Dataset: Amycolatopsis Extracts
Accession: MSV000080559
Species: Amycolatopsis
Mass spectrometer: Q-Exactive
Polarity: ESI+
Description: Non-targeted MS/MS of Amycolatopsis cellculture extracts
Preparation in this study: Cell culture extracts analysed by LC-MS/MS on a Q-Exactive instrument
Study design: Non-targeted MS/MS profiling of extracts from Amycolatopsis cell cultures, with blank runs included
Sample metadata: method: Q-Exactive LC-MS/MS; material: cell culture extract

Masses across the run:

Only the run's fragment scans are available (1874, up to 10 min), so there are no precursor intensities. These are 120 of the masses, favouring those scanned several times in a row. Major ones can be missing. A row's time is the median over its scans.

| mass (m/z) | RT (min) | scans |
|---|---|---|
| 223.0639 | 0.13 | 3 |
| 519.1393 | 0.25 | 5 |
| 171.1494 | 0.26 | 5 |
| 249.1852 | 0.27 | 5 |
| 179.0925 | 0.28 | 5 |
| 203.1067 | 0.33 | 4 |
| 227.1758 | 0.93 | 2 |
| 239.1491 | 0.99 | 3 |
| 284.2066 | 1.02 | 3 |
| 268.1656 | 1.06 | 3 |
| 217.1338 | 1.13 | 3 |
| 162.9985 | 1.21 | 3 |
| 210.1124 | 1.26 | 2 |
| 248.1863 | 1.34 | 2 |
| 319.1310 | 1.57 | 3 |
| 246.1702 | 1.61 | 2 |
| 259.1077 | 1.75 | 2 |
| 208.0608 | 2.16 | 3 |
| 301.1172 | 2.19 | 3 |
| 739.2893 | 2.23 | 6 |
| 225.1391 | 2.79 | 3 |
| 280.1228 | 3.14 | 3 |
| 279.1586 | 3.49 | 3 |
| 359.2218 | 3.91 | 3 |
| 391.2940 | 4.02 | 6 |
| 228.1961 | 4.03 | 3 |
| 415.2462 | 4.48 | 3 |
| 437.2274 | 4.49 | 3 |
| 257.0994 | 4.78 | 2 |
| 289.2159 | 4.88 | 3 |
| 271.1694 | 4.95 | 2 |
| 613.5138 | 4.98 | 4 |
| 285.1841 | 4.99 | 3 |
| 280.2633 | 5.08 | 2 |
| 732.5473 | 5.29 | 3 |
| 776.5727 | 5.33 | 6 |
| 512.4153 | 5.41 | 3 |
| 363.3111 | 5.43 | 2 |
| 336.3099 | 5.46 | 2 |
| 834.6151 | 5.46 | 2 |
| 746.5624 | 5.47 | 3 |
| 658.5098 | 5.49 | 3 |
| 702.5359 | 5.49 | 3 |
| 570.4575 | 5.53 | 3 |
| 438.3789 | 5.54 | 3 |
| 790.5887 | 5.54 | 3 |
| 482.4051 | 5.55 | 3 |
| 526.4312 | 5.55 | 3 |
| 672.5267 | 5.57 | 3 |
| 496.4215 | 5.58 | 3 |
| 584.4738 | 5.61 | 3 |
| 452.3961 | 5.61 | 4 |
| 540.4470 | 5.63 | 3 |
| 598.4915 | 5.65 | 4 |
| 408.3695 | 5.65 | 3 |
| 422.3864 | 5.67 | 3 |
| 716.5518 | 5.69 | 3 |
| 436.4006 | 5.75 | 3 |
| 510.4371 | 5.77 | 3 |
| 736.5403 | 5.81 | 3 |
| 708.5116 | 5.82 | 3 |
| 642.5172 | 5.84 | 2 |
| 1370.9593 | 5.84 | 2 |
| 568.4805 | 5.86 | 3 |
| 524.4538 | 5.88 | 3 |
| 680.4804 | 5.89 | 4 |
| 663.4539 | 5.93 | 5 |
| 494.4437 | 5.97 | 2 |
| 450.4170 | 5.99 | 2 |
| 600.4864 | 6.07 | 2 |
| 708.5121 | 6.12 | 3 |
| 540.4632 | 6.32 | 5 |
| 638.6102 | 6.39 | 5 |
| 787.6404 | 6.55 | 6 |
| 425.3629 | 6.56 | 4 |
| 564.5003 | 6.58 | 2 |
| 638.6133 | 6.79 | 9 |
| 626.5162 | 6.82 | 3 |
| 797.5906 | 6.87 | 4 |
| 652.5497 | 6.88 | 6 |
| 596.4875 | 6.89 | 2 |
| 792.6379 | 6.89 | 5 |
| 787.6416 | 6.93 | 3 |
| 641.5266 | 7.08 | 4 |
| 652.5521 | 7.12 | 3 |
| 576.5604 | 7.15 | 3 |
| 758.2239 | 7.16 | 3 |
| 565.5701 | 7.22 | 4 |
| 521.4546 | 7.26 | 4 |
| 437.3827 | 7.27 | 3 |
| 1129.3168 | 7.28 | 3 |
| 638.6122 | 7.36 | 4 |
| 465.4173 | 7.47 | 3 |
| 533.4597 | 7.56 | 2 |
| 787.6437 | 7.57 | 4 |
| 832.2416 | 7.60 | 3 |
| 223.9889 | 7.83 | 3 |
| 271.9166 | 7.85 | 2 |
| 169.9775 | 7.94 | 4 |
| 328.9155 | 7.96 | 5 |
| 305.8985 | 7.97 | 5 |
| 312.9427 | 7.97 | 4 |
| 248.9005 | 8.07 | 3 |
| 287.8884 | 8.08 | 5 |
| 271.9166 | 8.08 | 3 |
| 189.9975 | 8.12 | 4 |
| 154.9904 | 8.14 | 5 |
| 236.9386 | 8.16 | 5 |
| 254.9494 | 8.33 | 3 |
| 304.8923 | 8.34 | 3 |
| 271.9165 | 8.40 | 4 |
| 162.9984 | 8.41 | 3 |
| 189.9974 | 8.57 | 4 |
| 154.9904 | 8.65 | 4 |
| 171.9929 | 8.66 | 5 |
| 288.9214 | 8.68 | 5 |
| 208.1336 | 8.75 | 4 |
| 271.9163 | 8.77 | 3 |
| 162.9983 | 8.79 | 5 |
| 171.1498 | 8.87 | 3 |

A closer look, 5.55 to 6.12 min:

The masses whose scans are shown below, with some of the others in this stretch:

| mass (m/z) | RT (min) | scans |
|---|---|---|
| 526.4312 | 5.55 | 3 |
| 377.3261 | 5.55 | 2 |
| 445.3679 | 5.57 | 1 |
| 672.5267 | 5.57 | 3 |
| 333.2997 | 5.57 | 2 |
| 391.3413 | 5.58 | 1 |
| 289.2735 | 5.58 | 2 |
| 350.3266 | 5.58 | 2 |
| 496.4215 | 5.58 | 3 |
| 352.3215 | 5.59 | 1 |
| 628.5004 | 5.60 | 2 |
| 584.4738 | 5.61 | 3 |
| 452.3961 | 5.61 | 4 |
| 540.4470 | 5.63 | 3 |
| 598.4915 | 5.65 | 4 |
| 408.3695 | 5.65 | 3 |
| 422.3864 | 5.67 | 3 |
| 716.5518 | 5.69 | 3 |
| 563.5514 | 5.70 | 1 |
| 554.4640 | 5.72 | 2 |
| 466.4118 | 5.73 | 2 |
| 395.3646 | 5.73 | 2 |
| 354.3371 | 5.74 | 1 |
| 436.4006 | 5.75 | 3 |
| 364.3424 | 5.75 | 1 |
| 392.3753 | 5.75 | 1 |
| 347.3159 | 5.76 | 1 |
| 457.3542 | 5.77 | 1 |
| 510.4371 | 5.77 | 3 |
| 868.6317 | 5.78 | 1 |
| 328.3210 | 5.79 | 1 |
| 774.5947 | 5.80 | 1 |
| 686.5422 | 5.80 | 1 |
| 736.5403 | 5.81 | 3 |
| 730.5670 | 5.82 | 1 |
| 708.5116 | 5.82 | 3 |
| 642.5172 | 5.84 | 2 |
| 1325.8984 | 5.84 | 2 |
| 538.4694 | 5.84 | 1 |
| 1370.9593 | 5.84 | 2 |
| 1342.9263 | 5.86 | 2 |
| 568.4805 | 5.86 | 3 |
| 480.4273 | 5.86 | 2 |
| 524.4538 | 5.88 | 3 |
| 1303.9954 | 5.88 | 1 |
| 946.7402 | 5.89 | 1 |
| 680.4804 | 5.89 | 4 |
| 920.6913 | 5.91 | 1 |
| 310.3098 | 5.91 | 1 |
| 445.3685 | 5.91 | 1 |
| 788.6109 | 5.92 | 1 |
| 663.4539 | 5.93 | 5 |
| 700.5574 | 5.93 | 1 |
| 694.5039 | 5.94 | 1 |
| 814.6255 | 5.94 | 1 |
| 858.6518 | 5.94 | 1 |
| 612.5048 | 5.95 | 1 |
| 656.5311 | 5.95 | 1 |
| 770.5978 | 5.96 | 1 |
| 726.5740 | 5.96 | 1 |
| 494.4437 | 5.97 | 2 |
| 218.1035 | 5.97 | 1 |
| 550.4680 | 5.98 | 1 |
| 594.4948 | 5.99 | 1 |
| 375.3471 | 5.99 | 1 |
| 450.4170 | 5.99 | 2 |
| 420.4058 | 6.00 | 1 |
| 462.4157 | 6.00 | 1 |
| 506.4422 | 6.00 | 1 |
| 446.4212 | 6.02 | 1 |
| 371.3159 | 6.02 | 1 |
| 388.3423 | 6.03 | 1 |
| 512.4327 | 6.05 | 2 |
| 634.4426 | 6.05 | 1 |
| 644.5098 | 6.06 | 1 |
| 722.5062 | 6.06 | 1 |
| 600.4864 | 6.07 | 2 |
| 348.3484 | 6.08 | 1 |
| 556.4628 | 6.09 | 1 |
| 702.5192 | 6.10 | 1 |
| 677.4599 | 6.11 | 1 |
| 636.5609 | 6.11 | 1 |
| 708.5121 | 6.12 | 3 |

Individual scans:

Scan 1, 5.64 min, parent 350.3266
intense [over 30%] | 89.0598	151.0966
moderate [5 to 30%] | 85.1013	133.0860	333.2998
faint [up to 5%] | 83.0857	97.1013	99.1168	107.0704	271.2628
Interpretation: Tentatively 2-[2-(2-tridecoxyethoxy)ethoxy]ethanol, CCCCCCCCCCCCCOCCOCCOCCO or a related isomer (C19H40O4, [M+NH4]+). Class: Organooxygen compounds.
Peaks:
- 85.1013 C6H13+
- 107.0704 C4H11O3+
- 151.0966 C6H15O4+
- 333.2998 C19H41O4+

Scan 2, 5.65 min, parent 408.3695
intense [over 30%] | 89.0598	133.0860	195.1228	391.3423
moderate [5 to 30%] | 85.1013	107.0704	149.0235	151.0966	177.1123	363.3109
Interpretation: Tentatively 2-[2-[2-(2-tetradecoxyethoxy)ethoxy]ethoxy]ethanol, CCCCCCCCCCCCCCOCCOCCOCCOCCO or a related isomer (C22H46O5, [M+NH4]+). Class: Organooxygen compounds.
Peaks:
- 85.1013 C6H13+
- 107.0704 C4H11O3+
- 151.0966 C6H15O4+
- 195.1228 C8H19O5+
- 363.3109 C20H43O5+
- 391.3423 C22H47O5+

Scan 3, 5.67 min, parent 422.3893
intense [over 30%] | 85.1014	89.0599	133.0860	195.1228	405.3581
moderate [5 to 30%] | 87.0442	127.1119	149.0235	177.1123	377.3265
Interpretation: Fragments with one fitting formula: 89.0599 C4H9O2+, 87.0442 C4H7O2+, 85.1014 C6H13+. Possible markers: 89.0599 (polyethylene glycol unit). No formula scored well. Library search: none.

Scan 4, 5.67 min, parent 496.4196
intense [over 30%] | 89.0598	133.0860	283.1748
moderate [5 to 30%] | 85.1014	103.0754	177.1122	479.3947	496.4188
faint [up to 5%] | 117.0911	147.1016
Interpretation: Tentatively 3,6,9,12,15,18-Hexaoxadotriacontan-1-ol, CCCCCCCCCCCCCCOCCOCCOCCOCCOCCOCCO or a related isomer (C26H54O7, [M+NH4]+). Class: Organooxygen compounds.
Peaks:
- 85.1014 C6H13+
- 103.0754 C5H11O2+
- 117.0911 C6H13O2+
- 147.1016 C7H15O3+
- 283.1748 C12H27O7+
- 479.3947 C26H55O7+
- 496.4188 C26H58NO7+ (precursor)

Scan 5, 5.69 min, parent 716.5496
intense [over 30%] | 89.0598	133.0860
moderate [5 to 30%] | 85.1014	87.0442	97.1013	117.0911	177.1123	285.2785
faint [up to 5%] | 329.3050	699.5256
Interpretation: Tentatively CCCCCCCCCCCCCCOCCOCCOCCOCCOCCOCCOCCOCCOCCOCCOCCO or a related isomer (C36H74O12, [M+NH4]+). Class: Organooxygen compounds.
Peaks:
- 85.1014 C6H13+
- 87.0442 C4H7O2+
- 89.0598 C4H9O2+
- 97.1013 C7H13+
- 117.0911 C6H13O2+
- 133.0860 C6H13O3+
- 177.1123 C8H17O4+
- 285.2785 C18H37O2+
- 699.5256 C36H75O12+

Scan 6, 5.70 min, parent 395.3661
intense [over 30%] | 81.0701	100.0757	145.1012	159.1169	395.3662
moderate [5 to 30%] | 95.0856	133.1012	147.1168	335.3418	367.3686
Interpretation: Ion formula probably C29H47+. Class: Steroids and steroid derivatives. A better scan would help confirm this.
Candidates, with the chance of each:
- Ikshusterol, CCC(CCC(C)C1CCC2C3C(O)C=C4CC(O)CCC4(C)C3CCC12C)C(C)C as [M+H-2H2O]+, p=0.15
- Stigmast-4-ene-3,6-diol, CCC(CCC(C)C1CCC2C3CC(O)C4=CC(O)CCC4(C)C3CCC12C)C(C)C as [M+H-2H2O]+, p=0.04
- CCC(CCC(C)C1CCC2C3C=CC4=CC=CCC4(C)C3CCC12C)C(C)C as [M+H]+, p=0.03
- something else, p=0.78
Peaks:
- 81.0701 C6H9+
- 95.0856 C7H11+
- 133.1012 C10H13+
- 145.1012 C11H13+
- 147.1168 C11H15+
- 159.1169 C12H15+
- 395.3662 C29H47+ (precursor)

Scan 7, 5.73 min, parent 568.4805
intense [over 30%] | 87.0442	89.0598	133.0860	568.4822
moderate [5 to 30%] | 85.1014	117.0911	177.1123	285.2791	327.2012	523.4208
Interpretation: Likely formula C30H62O8 ([M+NH4]+, ion C30H66NO8+). A better scan would help confirm this.
Candidates for C30H62O8 [M+NH4]+, with the chance of each:
- CCCCCCCCCCCCCCCCOCCOCCOCCOCCOCCOCCOCCO, p=0.48
- something else, p=0.52
Peaks:
- 85.1014 C6H13+
- 87.0442 C4H7O2+
- 117.0911 C6H13O2+
- 285.2791 C18H37O2+
- 327.2012 C14H31O8+
- 523.4208 C28H59O8+
- 568.4822 C30H66NO8+ (precursor)

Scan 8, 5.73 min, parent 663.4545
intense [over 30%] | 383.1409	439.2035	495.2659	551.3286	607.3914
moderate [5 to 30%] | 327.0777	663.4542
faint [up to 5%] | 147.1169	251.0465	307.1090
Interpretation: Level 2: Tris(2,4-di-tert-butylphenyl)phosphate | C42H63O4P | [M+H]+ | CC(C)(C)c1ccc(OP(=O)(Oc2ccc(C(C)(C)C)cc2C(C)(C)C)Oc2ccc(C(C)(C)C)cc2C(C)(C)C)c(C(C)(C)C)c1. Class: Organic acids and derivatives / Organic phosphoric acids and derivatives.
Peaks:
- 383.1409 C22H24O4P+
- 439.2035 C26H32O4P+
- 495.2659 C30H40O4P+
- 551.3286 C34H48O4P+
- 607.3914 C38H56O4P+
- 663.4542 C42H64O4P+ (precursor)

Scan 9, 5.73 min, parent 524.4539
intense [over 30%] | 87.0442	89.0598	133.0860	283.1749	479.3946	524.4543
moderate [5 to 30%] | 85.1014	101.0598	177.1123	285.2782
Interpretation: Likely formula C28H58O7 ([M+NH4]+, ion C28H62NO7+).
Candidates for C28H58O7 [M+NH4]+, with the chance of each:
- CCCCCCCCCCCCCCCCOCCOCCOCCOCCOCCOCCO, p=0.50
- something else, p=0.50
Peaks:
- 85.1014 C6H13+
- 87.0442 C4H7O2+
- 101.0598 C5H9O2+
- 283.1749 C12H27O7+
- 285.2782 C18H37O2+
- 479.3946 C26H55O7+
- 524.4543 C28H62NO7+ (precursor)

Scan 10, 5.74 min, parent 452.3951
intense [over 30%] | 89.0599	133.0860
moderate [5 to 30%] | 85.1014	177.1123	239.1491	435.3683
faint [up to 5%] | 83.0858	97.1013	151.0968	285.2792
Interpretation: Tentatively CCCCCCCCCCCCCCOCCOCCOCCOCCOCCO or a related isomer (C24H50O6, [M+NH4]+). Class: Organooxygen compounds.
Peaks:
- 85.1014 C6H13+
- 151.0968 C6H15O4+
- 239.1491 C10H23O6+
- 435.3683 C24H51O6+

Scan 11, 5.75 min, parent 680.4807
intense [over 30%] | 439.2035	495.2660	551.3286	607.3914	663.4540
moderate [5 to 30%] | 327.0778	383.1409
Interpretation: Elutes with scan 8, and together they fit one molecule, C42H63O4P, as [M+H]+ there and [M+NH4]+ here. Likely Tris(2,4-di-tert-butylphenyl)phosphate, CC(C)(C)c1ccc(OP(=O)(Oc2ccc(C(C)(C)C)cc2C(C)(C)C)Oc2ccc(C(C)(C)C)cc2C(C)(C)C)c(C(C)(C)C)c1 (C42H63O4P, [M+NH4]+). Class: Organic phosphoric acids and derivatives.
Candidates for C42H63O4P [M+NH4]+, with the chance of each:
- Tris(2,4-di-tert-butylphenyl)phosphate, CC(C)(C)c1ccc(OP(=O)(Oc2ccc(C(C)(C)C)cc2C(C)(C)C)Oc2ccc(C(C)(C)C)cc2C(C)(C)C)c(C(C)(C)C)c1, p=0.84
- something else, p=0.16
Peaks:
- 327.0778 C18H16O4P+
- 383.1409 C22H24O4P+
- 439.2035 C26H32O4P+
- 495.2660 C30H40O4P+
- 551.3286 C34H48O4P+
- 607.3914 C38H56O4P+
- 663.4540 C42H64O4P+

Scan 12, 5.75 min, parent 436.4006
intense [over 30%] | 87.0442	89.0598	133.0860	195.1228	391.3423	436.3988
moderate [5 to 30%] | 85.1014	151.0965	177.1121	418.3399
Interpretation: Likely formula C24H50O5 ([M+NH4]+, ion C24H54NO5+).
Candidates for C24H50O5 [M+NH4]+, with the chance of each:
- 2-[2-[2-(2-hexadecoxyethoxy)ethoxy]ethoxy]ethanol, CCCCCCCCCCCCCCCCOCCOCCOCCOCCO, p=0.50
- something else, p=0.50
Peaks:
- 85.1014 C6H13+
- 87.0442 C4H7O2+
- 151.0965 C6H15O4+
- 195.1228 C8H19O5+
- 391.3423 C22H47O5+
- 436.3988 C24H54NO5+ (precursor)

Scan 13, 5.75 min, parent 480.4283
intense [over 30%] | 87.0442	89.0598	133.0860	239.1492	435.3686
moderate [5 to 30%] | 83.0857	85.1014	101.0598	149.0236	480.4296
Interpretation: Likely formula C26H54O6 ([M+NH4]+, ion C26H58NO6+). A better scan would help confirm this.
Candidates for C26H54O6 [M+NH4]+, with the chance of each:
- 2-[2-[2-[2-(2-hexadecoxyethoxy)ethoxy]ethoxy]ethoxy]ethanol, CCCCCCCCCCCCCCCCOCCOCCOCCOCCOCCO, p=0.41
- something else, p=0.59
Peaks:
- 83.0857 C6H11+
- 85.1014 C6H13+
- 87.0442 C4H7O2+
- 101.0598 C5H9O2+
- 239.1492 C10H23O6+
- 435.3686 C24H51O6+
- 480.4296 C26H58NO6+ (precursor)

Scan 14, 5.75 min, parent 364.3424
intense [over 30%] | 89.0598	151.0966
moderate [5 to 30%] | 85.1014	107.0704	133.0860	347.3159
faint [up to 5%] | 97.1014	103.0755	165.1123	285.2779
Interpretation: Tentatively 2-[2-(2-tetradecoxyethoxy)ethoxy]ethanol, CCCCCCCCCCCCCCOCCOCCOCCO or a related isomer (C20H42O4, [M+NH4]+). Class: Organooxygen compounds.
Peaks:
- 85.1014 C6H13+
- 103.0755 C5H11O2+
- 107.0704 C4H11O3+
- 151.0966 C6H15O4+
- 347.3159 C20H43O4+

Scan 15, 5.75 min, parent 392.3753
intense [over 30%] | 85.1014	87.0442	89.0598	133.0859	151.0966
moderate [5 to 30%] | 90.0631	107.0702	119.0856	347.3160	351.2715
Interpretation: Ion formula probably C22H50NO4+. A better scan would help confirm this.
Peaks:
- 85.1014 C6H13+
- 87.0442 C4H7O2+
- 107.0702 C4H11O3+
- 119.0856 C9H11+
- 151.0966 C6H15O4+
- 347.3160 C20H43O4+

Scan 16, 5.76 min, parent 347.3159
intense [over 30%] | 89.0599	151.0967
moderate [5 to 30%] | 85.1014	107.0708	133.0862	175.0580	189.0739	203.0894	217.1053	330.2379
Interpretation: Appears at about the same time as scan 14, and together they fit one molecule, C20H42O4, as [M+NH4]+ there and [M+H]+ here. Tentatively 2-[2-(2-tetradecoxyethoxy)ethoxy]ethanol, CCCCCCCCCCCCCCOCCOCCOCCO or a related isomer (C20H42O4, [M+H]+). Class: Organooxygen compounds.
Peaks:
- 85.1014 C6H13+
- 107.0708 C4H11O3+
- 151.0967 C6H15O4+

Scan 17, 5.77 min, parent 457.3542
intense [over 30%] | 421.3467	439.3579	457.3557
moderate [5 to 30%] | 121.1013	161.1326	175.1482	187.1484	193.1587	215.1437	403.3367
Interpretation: Fragments with one fitting formula: 161.1326 C12H17+, 121.1013 C9H13+. No formula scored well. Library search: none.

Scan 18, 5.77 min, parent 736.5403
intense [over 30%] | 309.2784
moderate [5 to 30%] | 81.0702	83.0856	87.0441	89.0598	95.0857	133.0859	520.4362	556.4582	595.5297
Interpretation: Fragments with one fitting formula: 95.0857 C7H11+, 89.0598 C4H9O2+, 87.0441 C4H7O2+, 83.0856 C6H11+, 81.0702 C6H9+. Ranked ion formulas (unconfirmed): C42H74NO9+ 0.19. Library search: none.

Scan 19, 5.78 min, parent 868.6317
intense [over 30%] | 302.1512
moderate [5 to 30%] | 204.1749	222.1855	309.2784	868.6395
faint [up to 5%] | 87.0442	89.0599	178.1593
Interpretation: Ion formula probably C43H91NNaO14+. Another ion of the same compound would help confirm this.
Peaks:
- 204.1749 C14H22N+
- 222.1855 C14H24NO+
- 868.6395 C43H91NNaO14+ (precursor)

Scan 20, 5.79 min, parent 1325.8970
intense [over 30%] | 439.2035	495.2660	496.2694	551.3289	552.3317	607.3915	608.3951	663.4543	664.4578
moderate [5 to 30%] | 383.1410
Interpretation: Likely Tris(2,4-di-tert-butylphenyl)phosphate, CC(C)(C)c1ccc(OP(=O)(Oc2ccc(C(C)(C)C)cc2C(C)(C)C)Oc2ccc(C(C)(C)C)cc2C(C)(C)C)c(C(C)(C)C)c1 (C42H63O4P, [2M+H]+). Another ion of the same compound would help confirm this.
Peaks:
- 383.1410 C22H24O4P+

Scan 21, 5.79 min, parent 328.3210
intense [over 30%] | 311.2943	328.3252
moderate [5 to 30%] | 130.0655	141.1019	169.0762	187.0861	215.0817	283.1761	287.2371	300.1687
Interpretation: Mass differences fit NH3 to 311.2943. No formula scored well. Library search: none.

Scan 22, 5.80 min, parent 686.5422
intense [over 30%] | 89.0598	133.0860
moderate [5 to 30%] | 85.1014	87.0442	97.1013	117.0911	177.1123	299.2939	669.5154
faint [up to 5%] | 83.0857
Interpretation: Tentatively CCCCCCCCCCCCCCCOCCOCCOCCOCCOCCOCCOCCOCCOCCOCCO or a related isomer (C35H72O11, [M+NH4]+). Class: Organooxygen compounds.
Peaks:
- 83.0857 C6H11+
- 85.1014 C6H13+
- 87.0442 C4H7O2+
- 89.0598 C4H9O2+
- 97.1013 C7H13+
- 117.0911 C6H13O2+
- 133.0860 C6H13O3+
- 177.1123 C8H17O4+
- 299.2939 C19H39O2+
- 669.5154 C35H73O11+

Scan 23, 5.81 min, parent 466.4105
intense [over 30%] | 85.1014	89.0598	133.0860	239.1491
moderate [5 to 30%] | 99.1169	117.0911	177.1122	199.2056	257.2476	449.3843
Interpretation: Tentatively CCCCCCCCCCCCCCCOCCOCCOCCOCCOCCO or a related isomer (C25H52O6, [M+NH4]+). Class: Organooxygen compounds.
Peaks:
- 85.1014 C6H13+
- 99.1169 C7H15+
- 117.0911 C6H13O2+
- 199.2056 C13H27O+
- 239.1491 C10H23O6+
- 449.3843 C25H53O6+

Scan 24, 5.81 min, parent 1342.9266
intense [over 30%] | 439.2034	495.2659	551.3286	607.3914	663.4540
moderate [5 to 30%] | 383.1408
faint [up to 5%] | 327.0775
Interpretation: Appears at about the same time as scan 8, and together they fit one molecule, C42H63O4P, as [M+H]+ there and [2M+NH4]+ here. That would make the ion C84H130NO8P2+.

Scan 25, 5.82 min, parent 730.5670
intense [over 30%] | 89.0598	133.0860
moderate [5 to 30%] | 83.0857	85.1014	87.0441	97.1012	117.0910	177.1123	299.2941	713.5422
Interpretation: Tentatively CCCCCCCCCCCCCCCOCCOCCOCCOCCOCCOCCOCCOCCOCCOCCOCCO or a related isomer (C37H76O12, [M+NH4]+). Class: Organooxygen compounds.
Candidates for C37H76O12 [M+NH4]+, with the chance of each:
- CCCCCCCCCCCCCCCOCCOCCOCCOCCOCCOCCOCCOCCOCCOCCOCCO, p=0.41
- something else, p=0.59
Peaks:
- 83.0857 C6H11+
- 85.1014 C6H13+
- 87.0441 C4H7O2+
- 89.0598 C4H9O2+
- 97.1012 C7H13+
- 117.0910 C6H13O2+
- 133.0860 C6H13O3+
- 177.1123 C8H17O4+
- 299.2941 C19H39O2+
- 713.5422 C37H77O12+

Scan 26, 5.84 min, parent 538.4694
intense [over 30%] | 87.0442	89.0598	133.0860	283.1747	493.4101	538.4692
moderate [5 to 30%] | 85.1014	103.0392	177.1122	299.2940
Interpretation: Likely formula C29H60O7 ([M+NH4]+, ion C29H64NO7+). A better scan would help confirm this.
Candidates for C29H60O7 [M+NH4]+, with the chance of each:
- CCCCCCCCCCCCCCOCC(C)OCC(C)OCC(C)OCCOCCOCCO, p=0.29
- CCCCCCCCCCCCCCCOCC(C)OCC(C)OCCOCCOCCOCCO, p=0.03
- something else, p=0.68
Peaks:
- 85.1014 C6H13+
- 87.0442 C4H7O2+
- 103.0392 C4H7O3+
- 283.1747 C12H27O7+
- 493.4101 C27H57O7+
- 538.4692 C29H64NO7+ (precursor)

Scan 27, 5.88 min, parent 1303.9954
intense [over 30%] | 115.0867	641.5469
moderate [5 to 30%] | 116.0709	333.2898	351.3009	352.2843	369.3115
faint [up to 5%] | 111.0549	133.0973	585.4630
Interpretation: Fragments with one fitting formula: 116.0709 C5H10NO2+, 115.0867 C5H11N2O+. No formula scored well. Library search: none.

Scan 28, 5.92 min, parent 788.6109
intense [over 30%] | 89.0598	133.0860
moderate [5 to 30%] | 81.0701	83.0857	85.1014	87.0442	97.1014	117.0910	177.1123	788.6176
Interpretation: Tentatively CCCCCCCCCCCCCCCCOCCOCCOCCOCCOCCOCCOCCOCCOCCOCCOCCOCCO or a related isomer (C40H82O13, [M+NH4]+). Class: Organooxygen compounds.
Candidates for C40H82O13 [M+NH4]+, with the chance of each:
- CCCCCCCCCCCCCCCCOCCOCCOCCOCCOCCOCCOCCOCCOCCOCCOCCOCCO, p=0.38
- CCCCCCCCC(CCCCCC)COCCOCCOCCOCCOCCOCCOCCOCCOCCOCCOCCOCCO, p=0.05
- CCCCCCCCCCCCC(CC)COCCOCCOCCOCCOCCOCCOCCOCCOCCOCCOCCOCCO, p=0.04
- something else, p=0.53
Peaks:
- 81.0701 C6H9+
- 83.0857 C6H11+
- 85.1014 C6H13+
- 87.0442 C4H7O2+
- 89.0598 C4H9O2+
- 97.1014 C7H13+
- 117.0910 C6H13O2+
- 133.0860 C6H13O3+
- 177.1123 C8H17O4+
- 788.6176 C40H86NO13+ (precursor)

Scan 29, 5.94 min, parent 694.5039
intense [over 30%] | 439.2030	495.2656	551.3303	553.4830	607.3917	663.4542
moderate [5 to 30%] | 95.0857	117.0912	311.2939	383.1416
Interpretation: The ion is C36H73NO9P+. A better scan would help confirm this.

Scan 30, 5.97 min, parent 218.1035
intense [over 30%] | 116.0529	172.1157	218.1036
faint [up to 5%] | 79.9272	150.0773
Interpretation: Ion formula probably C10H20NS2+.
Peaks:
- 116.0529 C5H10NS+
- 172.1157 C9H18NS+
- 218.1036 C10H20NS2+ (precursor)

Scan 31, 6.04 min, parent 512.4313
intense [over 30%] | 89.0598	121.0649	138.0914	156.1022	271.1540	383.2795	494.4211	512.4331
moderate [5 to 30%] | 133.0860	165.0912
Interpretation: The ion is C30H58NO5+.
Peaks:
- 121.0649 C8H9O+
- 156.1022 C8H14NO2+
- 165.0912 C10H13O2+
- 271.1540 C14H23O5+
- 383.2795 C22H39O5+
- 494.4211 C30H56NO4+
- 512.4331 C30H58NO5+ (precursor)

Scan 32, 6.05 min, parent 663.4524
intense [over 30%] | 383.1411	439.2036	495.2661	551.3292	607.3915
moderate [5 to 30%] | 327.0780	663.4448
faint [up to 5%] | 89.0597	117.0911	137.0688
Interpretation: Tris(2,4-di-tert-butylphenyl)phosphate, C42H63O4P, [M+H]+, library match (level 2). SMILES CC(C)(C)c1ccc(OP(=O)(Oc2ccc(C(C)(C)C)cc2C(C)(C)C)Oc2ccc(C(C)(C)C)cc2C(C)(C)C)c(C(C)(C)C)c1. Belongs to Organic acids and derivatives / Organic phosphoric acids and derivatives.
Peaks:
- 383.1411 C22H24O4P+
- 439.2036 C26H32O4P+
- 495.2661 C30H40O4P+
- 551.3292 C34H48O4P+
- 607.3915 C38H56O4P+

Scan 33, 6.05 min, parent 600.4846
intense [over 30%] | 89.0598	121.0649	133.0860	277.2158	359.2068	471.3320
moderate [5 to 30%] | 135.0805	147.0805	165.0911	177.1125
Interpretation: Likely formula C34H62O7 ([M+NH4]+, ion C34H66NO7+). Class: Benzene and substituted derivatives.
Candidates for C34H62O7 [M+NH4]+, with the chance of each:
- CC(C)(C)CC(C)(C)c1ccc(OCCOCCOCCOCCOCCOCCO)c(C(C)(C)CC(C)(C)C)c1 (in silico), p=0.06
- CCCCCCCCOCCOCCOCCOCCOCCOCCOc1ccc(C(C)(C)CC(C)(C)C)cc1 (in silico), p=0.05
- something else, p=0.89
Peaks:
- 121.0649 C8H9O+
- 135.0805 C9H11O+
- 147.0805 C10H11O+
- 165.0911 C10H13O2+
- 277.2158 C18H29O2+
- 359.2068 C18H31O7+
- 471.3320 C26H47O7+

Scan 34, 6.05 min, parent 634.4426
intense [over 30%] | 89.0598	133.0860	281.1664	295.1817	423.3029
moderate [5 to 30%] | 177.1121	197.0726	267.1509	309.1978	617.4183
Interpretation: Mass differences fit NH3 to 617.4183. Fragments with one fitting formula: 89.0598 C4H9O2+. Possible markers: 89.0598 (polyethylene glycol unit). No formula scored well. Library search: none.

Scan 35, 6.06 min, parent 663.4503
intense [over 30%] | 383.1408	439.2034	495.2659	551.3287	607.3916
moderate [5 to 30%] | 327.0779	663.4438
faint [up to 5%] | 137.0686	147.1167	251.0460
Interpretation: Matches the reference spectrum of Tris(2,4-di-tert-butylphenyl)phosphate. Formula C42H63O4P, ion [M+H]+, structure CC(C)(C)c1ccc(OP(=O)(Oc2ccc(C(C)(C)C)cc2C(C)(C)C)Oc2ccc(C(C)(C)C)cc2C(C)(C)C)c(C(C)(C)C)c1. Compound class: Organic acids and derivatives / Organic phosphoric acids and derivatives.
Peaks:
- 383.1408 C22H24O4P+
- 439.2034 C26H32O4P+
- 495.2659 C30H40O4P+
- 551.3287 C34H48O4P+
- 607.3916 C38H56O4P+

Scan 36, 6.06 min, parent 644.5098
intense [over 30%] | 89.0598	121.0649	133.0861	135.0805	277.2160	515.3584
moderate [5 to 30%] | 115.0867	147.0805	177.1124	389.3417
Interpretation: Likely formula C36H66O8 ([M+NH4]+, ion C36H70NO8+).
Candidates for C36H66O8 [M+NH4]+, with the chance of each:
- CC(C)(C)CC(C)(C)c1ccc(OCCOCCOCCOCCOCCOCCOCCO)c(C(C)(C)CC(C)(C)C)c1 (in silico), p=0.08
- CCCCCCCCOCCOCCOCCOCCOCCOCCOCCOc1ccc(CCCCCCCC)cc1, p=0.04
- CCCCCCCCOCCOCCOCCOCCOCCOCCOCCOc1ccc(C(C)(C)CC(C)(C)C)cc1 (in silico), p=0.03
- something else, p=0.85
Peaks:
- 121.0649 C8H9O+
- 135.0805 C9H11O+
- 147.0805 C10H11O+
- 277.2160 C18H29O2+
- 515.3584 C28H51O8+

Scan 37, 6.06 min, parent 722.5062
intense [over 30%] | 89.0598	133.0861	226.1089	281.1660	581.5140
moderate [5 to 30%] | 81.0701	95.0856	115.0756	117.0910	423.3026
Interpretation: Ion formula probably C37H72NO12+. The call may need more than this one scan.
Peaks:
- 81.0701 C6H9+
- 89.0598 C4H9O2+
- 95.0856 C7H11+
- 115.0756 C6H11O2+
- 117.0910 C6H13O2+
- 133.0861 C6H13O3+
- 226.1089 C11H16NO4+
- 581.5140 C36H69O5+

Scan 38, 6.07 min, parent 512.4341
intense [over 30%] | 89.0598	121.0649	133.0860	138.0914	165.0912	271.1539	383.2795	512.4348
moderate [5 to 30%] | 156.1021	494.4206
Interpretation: The ion is C30H58NO5+.
Peaks:
- 121.0649 C8H9O+
- 156.1021 C8H14NO2+
- 165.0912 C10H13O2+
- 271.1539 C14H23O5+
- 383.2795 C22H39O5+
- 494.4206 C30H56NO4+
- 512.4348 C30H58NO5+ (precursor)

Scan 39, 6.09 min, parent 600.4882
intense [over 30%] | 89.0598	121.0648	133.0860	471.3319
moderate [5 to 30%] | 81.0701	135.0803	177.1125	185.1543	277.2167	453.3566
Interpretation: Likely formula C34H62O7 ([M+NH4]+, ion C34H66NO7+). Class: Benzene and substituted derivatives.
Candidates for C34H62O7 [M+NH4]+, with the chance of each:
- CC(C)(C)CC(C)(C)c1ccc(OCCOCCOCCOCCOCCOCCO)c(C(C)(C)CC(C)(C)C)c1 (in silico), p=0.06
- CCCCCCCCOCCOCCOCCOCCOCCOCCOc1ccc(C(C)(C)CC(C)(C)C)cc1 (in silico), p=0.05
- something else, p=0.89
Peaks:
- 81.0701 C6H9+
- 121.0648 C8H9O+
- 135.0803 C9H11O+
- 185.1543 C11H21O2+
- 277.2167 C18H29O2+
- 453.3566 C27H49O5+
- 471.3319 C26H47O7+

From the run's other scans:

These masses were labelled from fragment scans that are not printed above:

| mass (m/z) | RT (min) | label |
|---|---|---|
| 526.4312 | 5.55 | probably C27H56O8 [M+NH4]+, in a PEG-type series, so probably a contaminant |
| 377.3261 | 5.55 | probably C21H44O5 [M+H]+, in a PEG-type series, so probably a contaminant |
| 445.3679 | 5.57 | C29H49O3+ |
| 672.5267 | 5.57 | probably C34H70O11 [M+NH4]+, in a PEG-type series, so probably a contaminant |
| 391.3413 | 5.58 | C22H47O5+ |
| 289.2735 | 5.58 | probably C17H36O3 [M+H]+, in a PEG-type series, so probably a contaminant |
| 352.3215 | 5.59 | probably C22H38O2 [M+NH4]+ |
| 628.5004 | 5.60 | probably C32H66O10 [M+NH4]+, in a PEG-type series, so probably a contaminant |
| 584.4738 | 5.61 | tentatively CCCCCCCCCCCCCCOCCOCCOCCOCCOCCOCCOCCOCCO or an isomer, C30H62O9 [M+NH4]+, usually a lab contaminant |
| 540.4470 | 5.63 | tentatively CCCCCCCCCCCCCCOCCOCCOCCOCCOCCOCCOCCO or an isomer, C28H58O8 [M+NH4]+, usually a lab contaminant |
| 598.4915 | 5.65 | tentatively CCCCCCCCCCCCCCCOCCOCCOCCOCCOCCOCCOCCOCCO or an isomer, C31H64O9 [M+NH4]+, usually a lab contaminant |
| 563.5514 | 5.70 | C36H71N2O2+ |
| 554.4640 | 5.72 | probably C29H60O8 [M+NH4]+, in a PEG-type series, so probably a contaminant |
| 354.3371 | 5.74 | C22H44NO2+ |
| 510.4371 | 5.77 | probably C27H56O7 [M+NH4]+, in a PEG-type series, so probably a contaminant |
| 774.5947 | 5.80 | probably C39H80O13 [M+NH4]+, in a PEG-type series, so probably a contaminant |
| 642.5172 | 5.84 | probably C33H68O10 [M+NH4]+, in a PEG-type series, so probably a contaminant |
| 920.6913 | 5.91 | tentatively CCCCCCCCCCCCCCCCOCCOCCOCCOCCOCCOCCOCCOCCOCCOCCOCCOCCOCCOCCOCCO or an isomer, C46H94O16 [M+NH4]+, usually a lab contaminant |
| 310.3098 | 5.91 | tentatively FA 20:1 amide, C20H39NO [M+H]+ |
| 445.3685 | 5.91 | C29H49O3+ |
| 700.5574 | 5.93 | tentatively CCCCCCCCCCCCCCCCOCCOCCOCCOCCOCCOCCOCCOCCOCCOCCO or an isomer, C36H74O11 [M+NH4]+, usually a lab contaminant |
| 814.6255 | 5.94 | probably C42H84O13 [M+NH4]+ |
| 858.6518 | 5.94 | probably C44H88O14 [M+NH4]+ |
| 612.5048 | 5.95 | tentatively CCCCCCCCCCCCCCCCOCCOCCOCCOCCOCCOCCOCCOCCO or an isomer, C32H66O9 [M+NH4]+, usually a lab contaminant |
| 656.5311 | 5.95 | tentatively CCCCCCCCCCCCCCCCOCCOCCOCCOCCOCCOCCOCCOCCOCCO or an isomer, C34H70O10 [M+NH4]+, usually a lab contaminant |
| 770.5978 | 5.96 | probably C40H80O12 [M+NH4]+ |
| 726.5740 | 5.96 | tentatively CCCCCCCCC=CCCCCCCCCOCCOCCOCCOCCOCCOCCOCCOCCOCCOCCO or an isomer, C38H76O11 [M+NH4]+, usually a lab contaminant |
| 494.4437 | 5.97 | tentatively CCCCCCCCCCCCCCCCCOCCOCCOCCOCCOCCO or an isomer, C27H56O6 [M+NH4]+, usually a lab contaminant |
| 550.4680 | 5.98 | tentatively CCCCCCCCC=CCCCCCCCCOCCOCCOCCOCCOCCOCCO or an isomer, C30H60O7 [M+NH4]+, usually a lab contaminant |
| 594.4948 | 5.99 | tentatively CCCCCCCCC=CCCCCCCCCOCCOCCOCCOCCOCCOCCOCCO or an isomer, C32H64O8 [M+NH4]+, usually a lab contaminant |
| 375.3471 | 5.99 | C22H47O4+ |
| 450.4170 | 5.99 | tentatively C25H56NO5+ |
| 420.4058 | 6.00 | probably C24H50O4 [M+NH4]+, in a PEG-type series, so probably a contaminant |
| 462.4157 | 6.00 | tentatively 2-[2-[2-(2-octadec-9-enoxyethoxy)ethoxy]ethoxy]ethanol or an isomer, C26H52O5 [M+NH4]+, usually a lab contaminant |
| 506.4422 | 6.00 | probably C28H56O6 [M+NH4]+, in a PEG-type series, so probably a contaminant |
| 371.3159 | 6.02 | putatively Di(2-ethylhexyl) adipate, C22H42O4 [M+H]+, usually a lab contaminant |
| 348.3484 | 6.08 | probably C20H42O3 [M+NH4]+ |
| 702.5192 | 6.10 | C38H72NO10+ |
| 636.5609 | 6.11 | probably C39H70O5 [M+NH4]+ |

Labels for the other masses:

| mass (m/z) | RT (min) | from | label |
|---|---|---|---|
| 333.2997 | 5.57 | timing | probably [M+H]+ of the molecule that gives 350.3266 (tentatively 2-[2-(2-tridecoxyethoxy)ethoxy]ethanol or an isomer), usually a lab contaminant |
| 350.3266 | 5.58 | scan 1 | tentatively 2-[2-(2-tridecoxyethoxy)ethoxy]ethanol or an isomer, C19H40O4 [M+NH4]+, usually a lab contaminant |
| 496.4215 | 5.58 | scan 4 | tentatively 3,6,9,12,15,18-Hexaoxadotriacontan-1-ol or an isomer, C26H54O7 [M+NH4]+, usually a lab contaminant |
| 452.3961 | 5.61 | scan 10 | tentatively CCCCCCCCCCCCCCOCCOCCOCCOCCOCCO or an isomer, C24H50O6 [M+NH4]+, usually a lab contaminant |
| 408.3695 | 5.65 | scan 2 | tentatively 2-[2-[2-(2-tetradecoxyethoxy)ethoxy]ethoxy]ethanol or an isomer, C22H46O5 [M+NH4]+, usually a lab contaminant |
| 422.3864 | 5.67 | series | likely an ethoxylated polymer, in a series 44.026 Da apart in neutral mass |
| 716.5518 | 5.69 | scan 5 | tentatively CCCCCCCCCCCCCCOCCOCCOCCOCCOCCOCCOCCOCCOCCOCCOCCO or an isomer, C36H74O12 [M+NH4]+, usually a lab contaminant |
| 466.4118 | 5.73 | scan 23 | tentatively CCCCCCCCCCCCCCCOCCOCCOCCOCCOCCO or an isomer, C25H52O6 [M+NH4]+, usually a lab contaminant |
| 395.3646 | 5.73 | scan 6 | tentatively C29H47+ |
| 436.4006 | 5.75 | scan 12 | probably C24H50O5 [M+NH4]+, in a PEG-type series, so probably a contaminant |
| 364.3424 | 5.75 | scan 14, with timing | probably [M+NH4]+ of the molecule that gives 347.3159 (tentatively 2-[2-(2-tetradecoxyethoxy)ethoxy]ethanol or an isomer), usually a lab contaminant |
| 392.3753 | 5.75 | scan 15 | tentatively C22H50NO4+, in a PEG-type series, so probably a contaminant |
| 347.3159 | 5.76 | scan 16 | tentatively 2-[2-(2-tetradecoxyethoxy)ethoxy]ethanol or an isomer, C20H42O4 [M+H]+, usually a lab contaminant |
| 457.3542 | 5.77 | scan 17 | unassigned |
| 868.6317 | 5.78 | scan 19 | tentatively C43H91NNaO14+ |
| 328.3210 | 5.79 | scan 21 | unassigned |
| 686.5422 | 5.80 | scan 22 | tentatively CCCCCCCCCCCCCCCOCCOCCOCCOCCOCCOCCOCCOCCOCCOCCO or an isomer, C35H72O11 [M+NH4]+, usually a lab contaminant |
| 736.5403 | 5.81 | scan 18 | unassigned |
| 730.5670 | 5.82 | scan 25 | tentatively CCCCCCCCCCCCCCCOCCOCCOCCOCCOCCOCCOCCOCCOCCOCCOCCO or an isomer, C37H76O12 [M+NH4]+, usually a lab contaminant |
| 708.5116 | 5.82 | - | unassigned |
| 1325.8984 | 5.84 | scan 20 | likely Tris(2,4-di-tert-butylphenyl)phosphate, C42H63O4P [2M+H]+, usually a lab contaminant |
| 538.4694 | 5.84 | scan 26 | probably C29H60O7 [M+NH4]+ |
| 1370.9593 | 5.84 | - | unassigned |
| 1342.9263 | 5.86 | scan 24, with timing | probably [2M+NH4]+ of the molecule that gives 663.4539 (putatively Tris(2,4-di-tert-butylphenyl)phosphate), usually a lab contaminant |
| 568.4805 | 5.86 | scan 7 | probably C30H62O8 [M+NH4]+, in a PEG-type series, so probably a contaminant |
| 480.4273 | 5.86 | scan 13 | probably C26H54O6 [M+NH4]+, in a PEG-type series, so probably a contaminant |
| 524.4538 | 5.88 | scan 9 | probably C28H58O7 [M+NH4]+, in a PEG-type series, so probably a contaminant |
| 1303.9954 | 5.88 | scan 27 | unassigned |
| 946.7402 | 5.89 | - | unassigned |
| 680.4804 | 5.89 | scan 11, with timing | probably [M+NH4]+ of the molecule that gives 663.4539 (putatively Tris(2,4-di-tert-butylphenyl)phosphate), usually a lab contaminant |
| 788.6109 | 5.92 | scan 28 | tentatively CCCCCCCCCCCCCCCCOCCOCCOCCOCCOCCOCCOCCOCCOCCOCCOCCOCCO or an isomer, C40H82O13 [M+NH4]+, usually a lab contaminant |
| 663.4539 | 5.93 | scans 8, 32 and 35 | putatively Tris(2,4-di-tert-butylphenyl)phosphate, C42H63O4P [M+H]+, usually a lab contaminant |
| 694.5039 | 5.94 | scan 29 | probably C36H73NO9P+ |
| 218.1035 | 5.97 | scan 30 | tentatively C10H20NS2+ |
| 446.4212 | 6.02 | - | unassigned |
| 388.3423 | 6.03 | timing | probably [M+NH4]+ of the molecule that gives 371.3159 (putatively Di(2-ethylhexyl) adipate), usually a lab contaminant |
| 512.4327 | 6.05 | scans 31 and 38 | C30H58NO5+ |
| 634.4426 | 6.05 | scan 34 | unassigned |
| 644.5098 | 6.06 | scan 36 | probably C36H66O8 [M+NH4]+ |
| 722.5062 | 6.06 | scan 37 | tentatively C37H72NO12+ |
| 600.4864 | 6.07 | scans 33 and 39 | probably C34H62O7 [M+NH4]+ |
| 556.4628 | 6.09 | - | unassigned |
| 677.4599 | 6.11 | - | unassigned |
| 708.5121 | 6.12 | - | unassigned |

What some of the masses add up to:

- At 5.58 min, 2 masses probably come from one molecule, tentatively 2-[2-(2-tridecoxyethoxy)ethoxy]ethanol or an isomer (C19H40O4), usually a lab contaminant: 350.3266 [M+NH4]+ and 333.2997 [M+H]+.
- At 5.76 min, 2 masses probably come from one molecule, tentatively 2-[2-(2-tetradecoxyethoxy)ethoxy]ethanol or an isomer (C20H42O4), usually a lab contaminant: 347.3159 [M+H]+ and 364.3424 [M+NH4]+.
- At 5.93 min, 3 masses probably come from one molecule, putatively Tris(2,4-di-tert-butylphenyl)phosphate (C42H63O4P), usually a lab contaminant: 663.4539 [M+H]+, 680.4804 [M+NH4]+ and 1342.9263 [2M+NH4]+.
- At 6.02 min, 2 masses probably come from one molecule, putatively Di(2-ethylhexyl) adipate (C22H42O4), usually a lab contaminant: 371.3159 [M+H]+ and 388.3423 [M+NH4]+.